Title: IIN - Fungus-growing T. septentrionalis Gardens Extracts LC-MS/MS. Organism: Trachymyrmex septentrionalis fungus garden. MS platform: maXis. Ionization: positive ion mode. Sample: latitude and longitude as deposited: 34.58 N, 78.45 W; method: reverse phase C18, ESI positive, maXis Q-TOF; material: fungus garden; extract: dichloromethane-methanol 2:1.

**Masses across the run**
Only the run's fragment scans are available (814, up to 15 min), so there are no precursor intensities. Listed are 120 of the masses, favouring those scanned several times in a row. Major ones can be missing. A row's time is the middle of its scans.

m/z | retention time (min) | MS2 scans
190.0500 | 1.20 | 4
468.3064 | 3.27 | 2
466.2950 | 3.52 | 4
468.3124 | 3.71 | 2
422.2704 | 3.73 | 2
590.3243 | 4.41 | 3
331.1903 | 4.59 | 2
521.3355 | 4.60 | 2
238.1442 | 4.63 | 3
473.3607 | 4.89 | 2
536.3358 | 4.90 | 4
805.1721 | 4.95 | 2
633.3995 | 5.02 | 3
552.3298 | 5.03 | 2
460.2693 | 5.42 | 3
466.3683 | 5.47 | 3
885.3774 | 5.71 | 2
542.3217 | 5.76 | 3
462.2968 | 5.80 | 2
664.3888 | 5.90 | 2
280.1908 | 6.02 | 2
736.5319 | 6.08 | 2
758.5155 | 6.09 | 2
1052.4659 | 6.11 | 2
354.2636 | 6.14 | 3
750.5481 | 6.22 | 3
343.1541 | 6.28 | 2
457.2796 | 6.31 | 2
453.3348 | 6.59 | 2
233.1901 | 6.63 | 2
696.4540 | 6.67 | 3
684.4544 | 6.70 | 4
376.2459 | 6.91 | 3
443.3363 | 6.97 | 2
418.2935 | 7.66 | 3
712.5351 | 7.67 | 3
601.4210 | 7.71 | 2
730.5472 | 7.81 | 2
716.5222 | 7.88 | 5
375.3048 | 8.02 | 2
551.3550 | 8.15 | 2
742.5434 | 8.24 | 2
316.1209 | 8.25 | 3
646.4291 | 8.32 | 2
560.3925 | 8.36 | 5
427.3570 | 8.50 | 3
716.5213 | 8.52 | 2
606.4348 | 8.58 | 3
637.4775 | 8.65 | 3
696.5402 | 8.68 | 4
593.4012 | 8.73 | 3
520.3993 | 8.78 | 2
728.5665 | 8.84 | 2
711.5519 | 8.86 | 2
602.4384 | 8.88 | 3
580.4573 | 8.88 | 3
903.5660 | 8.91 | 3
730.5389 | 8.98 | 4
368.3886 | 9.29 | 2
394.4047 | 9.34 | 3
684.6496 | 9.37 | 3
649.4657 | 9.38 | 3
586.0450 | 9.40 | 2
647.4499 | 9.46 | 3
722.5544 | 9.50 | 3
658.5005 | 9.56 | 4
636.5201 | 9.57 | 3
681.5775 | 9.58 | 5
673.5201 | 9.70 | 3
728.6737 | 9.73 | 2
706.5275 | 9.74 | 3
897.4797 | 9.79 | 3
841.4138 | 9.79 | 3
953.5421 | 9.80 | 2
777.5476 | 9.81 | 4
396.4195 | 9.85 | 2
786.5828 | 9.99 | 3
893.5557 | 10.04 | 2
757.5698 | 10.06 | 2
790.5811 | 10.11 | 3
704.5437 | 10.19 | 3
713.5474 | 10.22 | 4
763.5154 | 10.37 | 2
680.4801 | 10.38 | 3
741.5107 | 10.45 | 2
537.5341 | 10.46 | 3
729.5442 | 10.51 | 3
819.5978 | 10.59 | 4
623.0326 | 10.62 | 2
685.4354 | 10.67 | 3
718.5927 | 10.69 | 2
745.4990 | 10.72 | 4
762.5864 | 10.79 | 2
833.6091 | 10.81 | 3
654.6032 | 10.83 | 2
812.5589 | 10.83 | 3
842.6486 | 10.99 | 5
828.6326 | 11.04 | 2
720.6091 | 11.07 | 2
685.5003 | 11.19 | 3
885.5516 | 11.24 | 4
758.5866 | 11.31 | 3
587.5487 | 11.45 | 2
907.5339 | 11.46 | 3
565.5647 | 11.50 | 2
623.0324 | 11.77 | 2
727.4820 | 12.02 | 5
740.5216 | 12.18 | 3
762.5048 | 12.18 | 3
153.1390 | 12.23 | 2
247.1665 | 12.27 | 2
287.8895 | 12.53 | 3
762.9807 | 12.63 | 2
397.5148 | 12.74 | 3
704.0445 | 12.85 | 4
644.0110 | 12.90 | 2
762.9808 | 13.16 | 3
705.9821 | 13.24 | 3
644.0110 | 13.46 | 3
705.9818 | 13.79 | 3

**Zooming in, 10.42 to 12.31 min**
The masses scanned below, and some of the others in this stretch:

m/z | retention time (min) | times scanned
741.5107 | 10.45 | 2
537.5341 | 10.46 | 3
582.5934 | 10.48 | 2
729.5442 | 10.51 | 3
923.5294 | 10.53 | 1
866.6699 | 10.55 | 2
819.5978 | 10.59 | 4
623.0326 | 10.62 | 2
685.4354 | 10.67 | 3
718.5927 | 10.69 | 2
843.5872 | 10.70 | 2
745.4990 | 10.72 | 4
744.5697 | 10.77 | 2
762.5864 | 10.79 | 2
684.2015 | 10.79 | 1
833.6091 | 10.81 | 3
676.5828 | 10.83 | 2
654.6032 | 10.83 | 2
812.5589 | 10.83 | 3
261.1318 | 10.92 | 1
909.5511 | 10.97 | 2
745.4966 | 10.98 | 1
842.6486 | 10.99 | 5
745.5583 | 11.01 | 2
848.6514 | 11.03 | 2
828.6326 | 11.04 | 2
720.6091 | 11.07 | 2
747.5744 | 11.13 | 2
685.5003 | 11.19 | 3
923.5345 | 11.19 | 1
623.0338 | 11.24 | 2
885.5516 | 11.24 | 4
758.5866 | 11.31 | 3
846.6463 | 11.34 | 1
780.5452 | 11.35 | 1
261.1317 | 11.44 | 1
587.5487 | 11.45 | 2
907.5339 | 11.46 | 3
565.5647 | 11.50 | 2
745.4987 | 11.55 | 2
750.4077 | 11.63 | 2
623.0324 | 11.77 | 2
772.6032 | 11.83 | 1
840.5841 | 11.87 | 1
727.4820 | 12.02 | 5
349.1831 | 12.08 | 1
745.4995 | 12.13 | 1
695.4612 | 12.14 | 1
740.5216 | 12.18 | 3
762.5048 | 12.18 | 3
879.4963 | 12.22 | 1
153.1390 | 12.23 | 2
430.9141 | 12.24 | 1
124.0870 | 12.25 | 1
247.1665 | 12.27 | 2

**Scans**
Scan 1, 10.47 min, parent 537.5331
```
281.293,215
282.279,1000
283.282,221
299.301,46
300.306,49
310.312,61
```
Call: Tentatively N-[2-(hexadecanoylamino)ethyl]hexadecanamide, CCCCCCCCCCCCCCCC(=O)NCCNC(=O)CCCCCCCCCCCCCCC or a related isomer (C34H68N2O2, [M+H]+). A better scan would help confirm this.
Peak assignments:
- 310.312 C20H40NO+
- 282.279 C18H36NO+
- 281.293 C18H37N2+

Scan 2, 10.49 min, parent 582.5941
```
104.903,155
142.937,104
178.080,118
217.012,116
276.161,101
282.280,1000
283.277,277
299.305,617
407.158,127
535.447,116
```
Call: Tentatively N-[2-(hexadecanoylamino)ethyl]octadecanamide, CCCCCCCCCCCCCCCCCC(=O)NCCNC(=O)CCCCCCCCCCCCCCC or a related isomer (C36H72N2O2, [M+NH4]+). A better scan would help confirm this.
Peak assignments:
- 299.305 C18H39N2O+
- 282.280 C18H36NO+

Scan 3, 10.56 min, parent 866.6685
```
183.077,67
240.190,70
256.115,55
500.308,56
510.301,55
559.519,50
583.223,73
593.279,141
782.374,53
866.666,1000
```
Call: The ion is C48H93NNaO10+. Another ion of the same compound would help confirm this.

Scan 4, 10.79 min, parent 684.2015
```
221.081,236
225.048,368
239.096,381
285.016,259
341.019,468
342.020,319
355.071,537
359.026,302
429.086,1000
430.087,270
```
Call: Reads as siloxane background ion. A better scan would help confirm this.

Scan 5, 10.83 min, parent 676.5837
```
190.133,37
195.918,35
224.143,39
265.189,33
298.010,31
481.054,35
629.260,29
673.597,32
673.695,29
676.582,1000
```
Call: Tentative composition C40H79NNaO5+. Another ion of the same compound would help confirm this.

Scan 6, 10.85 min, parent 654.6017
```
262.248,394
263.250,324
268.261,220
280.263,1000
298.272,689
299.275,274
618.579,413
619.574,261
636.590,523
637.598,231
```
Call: Tentative composition C40H80NO5+.
Peak assignments:
- 636.590 C40H78NO4+ loss of H2O
- 618.579 C40H76NO3+ loss of 2 H2O
- 298.272 C18H36NO2+
- 280.263 C18H34NO+
- 268.261 C17H34NO+

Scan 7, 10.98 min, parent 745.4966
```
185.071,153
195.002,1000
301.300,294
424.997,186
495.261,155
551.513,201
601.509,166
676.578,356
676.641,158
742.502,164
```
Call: Tentative composition C38H75NaO10P+. A better scan would help confirm this.

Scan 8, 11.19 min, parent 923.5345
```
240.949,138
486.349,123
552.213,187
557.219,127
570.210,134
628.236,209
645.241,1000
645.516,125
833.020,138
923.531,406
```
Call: Tentative composition C55H72N4NaO7+. Another ion of the same compound would help confirm this.
Peak assignments:
- 923.531 precursor
- 628.236 C39H34NO7+

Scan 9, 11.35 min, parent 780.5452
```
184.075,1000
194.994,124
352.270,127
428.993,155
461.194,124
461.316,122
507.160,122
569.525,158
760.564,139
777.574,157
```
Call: Tentative composition C42H80NNaO8P+. Another ion of the same compound would help confirm this.

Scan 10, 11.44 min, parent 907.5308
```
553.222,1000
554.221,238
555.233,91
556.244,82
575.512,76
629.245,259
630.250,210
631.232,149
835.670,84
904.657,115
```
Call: Tentative composition C55H72N4NaO6+. A better scan would help confirm this.
Chance of each structure for C55H72N4O6 [M+Na]+:
- 15% Pheophytin-b, C=Cc1c(C)c2cc3nc(c4c5[nH]c(cc6nc(cc1[nH]2)C(C=O)=C6CC)c(C)c5C(=O)C4C(=O)OC)C(CCC(=O)OCC=C(C)CCCC(C)CCCC(C)CCCC(C)C)C3C
- 3% C=CC1=C(C)C2=NC1=CC1=NC(=CC3=NC4=C(C5=NC(=C2)C(C)C5CC(O)C(=O)OCC=C(C)CCCC(C)CCCC(C)CCCC(C)C)C(C(=O)OC)C(=O)C4=C3C)C(CC)=C1C
- 82% other

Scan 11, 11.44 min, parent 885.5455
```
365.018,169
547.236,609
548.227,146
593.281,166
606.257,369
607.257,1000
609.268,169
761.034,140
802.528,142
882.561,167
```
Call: Ion C55H73N4O6+, likely [M+H]+ of C55H72N4O6; structure open. Class: Tetrapyrroles and derivatives. A better scan would help confirm this.
Peak assignments:
- 609.268 C35H37N4O6+
- 607.257 C35H35N4O6+
- 606.257 C36H36N3O6+
- 547.236 C33H31N4O4+

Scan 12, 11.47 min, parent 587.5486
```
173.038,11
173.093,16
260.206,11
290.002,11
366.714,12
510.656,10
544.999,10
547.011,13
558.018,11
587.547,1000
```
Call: Tentative composition C36H72N2NaO2+. Another ion of the same compound would help confirm this.

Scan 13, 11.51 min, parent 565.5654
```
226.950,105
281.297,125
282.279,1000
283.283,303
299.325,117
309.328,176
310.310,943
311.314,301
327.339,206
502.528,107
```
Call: Likely N-[2-(hexadecanoylamino)ethyl]octadecanamide, CCCCCCCCCCCCCCCCCC(=O)NCCNC(=O)CCCCCCCCCCCCCCC or a close isomer (C36H72N2O2, [M+H]+). Class: Fatty Acyls. A better scan would help confirm this.
Peak assignments:
- 327.339 C20H43N2O+
- 310.310 C20H40NO+
- 309.328 C20H41N2+
- 282.279 C18H36NO+
- 281.297 C18H37N2+

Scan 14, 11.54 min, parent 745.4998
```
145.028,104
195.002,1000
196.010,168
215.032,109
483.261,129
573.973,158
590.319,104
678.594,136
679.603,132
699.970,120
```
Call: Tentative composition C38H75NaO10P+.
Peak assignments:
- 195.002 C3H9NaO6P+
- 145.028 C9H5O2+

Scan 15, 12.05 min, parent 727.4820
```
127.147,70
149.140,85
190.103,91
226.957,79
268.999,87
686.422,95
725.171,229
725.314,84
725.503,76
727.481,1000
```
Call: Low-mass fragments fit 149.140 C5H17N4O+, 127.147 C9H19+.

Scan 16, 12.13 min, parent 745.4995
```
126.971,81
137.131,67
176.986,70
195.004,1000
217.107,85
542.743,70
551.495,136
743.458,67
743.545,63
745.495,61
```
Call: Ion C38H75NaO10P+, likely [M+Na]+ of C38H75O10P; structure open. Class: Glycerophospholipids.
Peak assignments:
- 745.495 precursor
- 217.107 C10H17O5+

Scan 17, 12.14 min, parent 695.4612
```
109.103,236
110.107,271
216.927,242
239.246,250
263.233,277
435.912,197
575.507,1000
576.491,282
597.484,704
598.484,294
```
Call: Tentative composition C37H69NaO8P+. Much of the strong signal is not assigned to this ion.

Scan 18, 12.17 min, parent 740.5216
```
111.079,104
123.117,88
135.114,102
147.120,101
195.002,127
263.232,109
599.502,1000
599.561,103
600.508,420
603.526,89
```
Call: phosphatidylethanolamine; PE 36:4; C41H74NO8P; [M+H]+.
Peak assignments:
- 599.502 C39H67O4+
- 123.117 C9H15+

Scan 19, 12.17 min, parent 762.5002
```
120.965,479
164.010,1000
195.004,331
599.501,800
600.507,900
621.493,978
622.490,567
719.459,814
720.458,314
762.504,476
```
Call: Elutes with scan 18, and the two masses fit one molecule, C41H74NO8P, as [M+H]+ there and [M+Na]+ here. Tentatively the lipid PE 36:4 (C41H74NO8P, [M+Na]+).
Peak assignments:
- 762.504 precursor
- 720.458 C38H68NNaO8P+ loss of C3H6
- 719.459 C39H69NaO8P+ loss of C2H5N
- 622.490 C35H70NNaO4P+

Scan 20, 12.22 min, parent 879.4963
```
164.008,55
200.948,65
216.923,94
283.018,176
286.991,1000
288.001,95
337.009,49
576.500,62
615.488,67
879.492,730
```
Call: Tentatively the lipid PI 36:5 (C45H77O13P, [M+Na]+).
Peak assignments:
- 879.492 precursor
- 283.018 C6H13NaO9P+

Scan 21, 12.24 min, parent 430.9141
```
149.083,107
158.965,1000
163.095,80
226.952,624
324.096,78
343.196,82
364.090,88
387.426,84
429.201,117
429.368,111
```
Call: Reads as salt cluster ion.

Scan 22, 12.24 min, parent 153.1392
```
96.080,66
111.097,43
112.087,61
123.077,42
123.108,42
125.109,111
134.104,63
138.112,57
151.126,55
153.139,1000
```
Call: Tentative composition C9H17N2+.

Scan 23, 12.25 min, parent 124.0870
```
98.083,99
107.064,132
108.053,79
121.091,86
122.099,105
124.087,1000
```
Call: Tentative composition C6H10N3+.

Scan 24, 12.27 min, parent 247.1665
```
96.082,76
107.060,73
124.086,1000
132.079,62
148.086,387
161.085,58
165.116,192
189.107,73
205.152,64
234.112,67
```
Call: The ion is C12H19N6+. A better scan would help confirm this.
Peak assignments:
- 148.086 C8H10N3+ loss of C4H9N3
- 132.079 C9H10N+
- 124.086 C6H10N3+
- 107.060 C6H7N2+

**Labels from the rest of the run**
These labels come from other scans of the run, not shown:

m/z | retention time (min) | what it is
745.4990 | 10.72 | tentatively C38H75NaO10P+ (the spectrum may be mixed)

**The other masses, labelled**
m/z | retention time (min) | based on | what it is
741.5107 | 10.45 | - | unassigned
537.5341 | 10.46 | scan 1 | tentatively N-[2-(hexadecanoylamino)ethyl]hexadecanamide or an isomer, C34H68N2O2 [M+H]+, usually a lab contaminant
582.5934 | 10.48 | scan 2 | tentatively N-[2-(hexadecanoylamino)ethyl]octadecanamide or an isomer, C36H72N2O2 [M+NH4]+, usually a lab contaminant
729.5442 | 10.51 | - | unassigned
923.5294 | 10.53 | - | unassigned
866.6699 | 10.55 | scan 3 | probably C48H93NNaO10+
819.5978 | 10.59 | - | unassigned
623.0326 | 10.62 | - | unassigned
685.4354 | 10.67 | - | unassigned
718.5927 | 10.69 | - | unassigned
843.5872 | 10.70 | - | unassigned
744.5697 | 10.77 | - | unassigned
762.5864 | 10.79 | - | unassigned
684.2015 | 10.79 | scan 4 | probably a siloxane background ion
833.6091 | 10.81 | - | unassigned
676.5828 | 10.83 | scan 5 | tentatively C40H79NNaO5+
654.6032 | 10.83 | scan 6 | tentatively C40H80NO5+
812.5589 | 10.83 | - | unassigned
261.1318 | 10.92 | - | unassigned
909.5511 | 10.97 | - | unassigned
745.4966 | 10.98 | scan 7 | tentatively C38H75NaO10P+
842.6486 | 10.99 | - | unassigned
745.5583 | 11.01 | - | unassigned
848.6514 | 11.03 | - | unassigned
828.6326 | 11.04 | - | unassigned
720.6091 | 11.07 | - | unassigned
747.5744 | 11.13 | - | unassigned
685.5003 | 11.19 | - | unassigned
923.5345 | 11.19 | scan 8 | tentatively C55H72N4NaO7+
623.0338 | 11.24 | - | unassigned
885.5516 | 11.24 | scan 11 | probably C55H72N4O6 [M+H]+
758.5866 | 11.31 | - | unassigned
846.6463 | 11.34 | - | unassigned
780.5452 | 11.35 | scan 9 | tentatively C42H80NNaO8P+
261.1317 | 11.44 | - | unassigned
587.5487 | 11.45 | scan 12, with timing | probably [M+Na]+ of the molecule that gives 565.5647 (likely N-[2-(hexadecanoylamino)ethyl]octadecanamide or an isomer), usually a lab contaminant
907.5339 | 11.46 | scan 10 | tentatively C55H72N4NaO6+
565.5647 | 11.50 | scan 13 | likely N-[2-(hexadecanoylamino)ethyl]octadecanamide or an isomer, C36H72N2O2 [M+H]+, usually a lab contaminant
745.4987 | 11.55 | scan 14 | tentatively C38H75NaO10P+
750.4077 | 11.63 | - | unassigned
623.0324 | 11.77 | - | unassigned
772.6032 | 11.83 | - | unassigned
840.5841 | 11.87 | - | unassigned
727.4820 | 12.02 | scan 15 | unassigned
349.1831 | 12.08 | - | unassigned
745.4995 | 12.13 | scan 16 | probably C38H75O10P [M+Na]+
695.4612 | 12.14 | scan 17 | tentatively C37H69NaO8P+ (the spectrum may be mixed)
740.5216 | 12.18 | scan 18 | PE 36:4, C41H74NO8P [M+H]+
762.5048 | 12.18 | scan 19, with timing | probably [M+Na]+ of the molecule that gives 740.5216 (PE 36:4)
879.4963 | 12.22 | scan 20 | tentatively PI 36:5, C45H77O13P [M+Na]+
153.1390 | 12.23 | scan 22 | tentatively C9H17N2+
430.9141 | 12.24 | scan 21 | probably a salt cluster ion
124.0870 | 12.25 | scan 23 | tentatively C6H10N3+
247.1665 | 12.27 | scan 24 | probably C12H19N6+

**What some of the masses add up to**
- At 11.50 min, 2 masses probably come from one molecule, likely N-[2-(hexadecanoylamino)ethyl]octadecanamide or an isomer (C36H72N2O2), usually a lab contaminant: 565.5647 [M+H]+ and 587.5487 [M+Na]+.
- At 12.18 min, 2 masses probably come from one molecule, PE 36:4 (C41H74NO8P): 740.5216 [M+H]+ and 762.5048 [M+Na]+.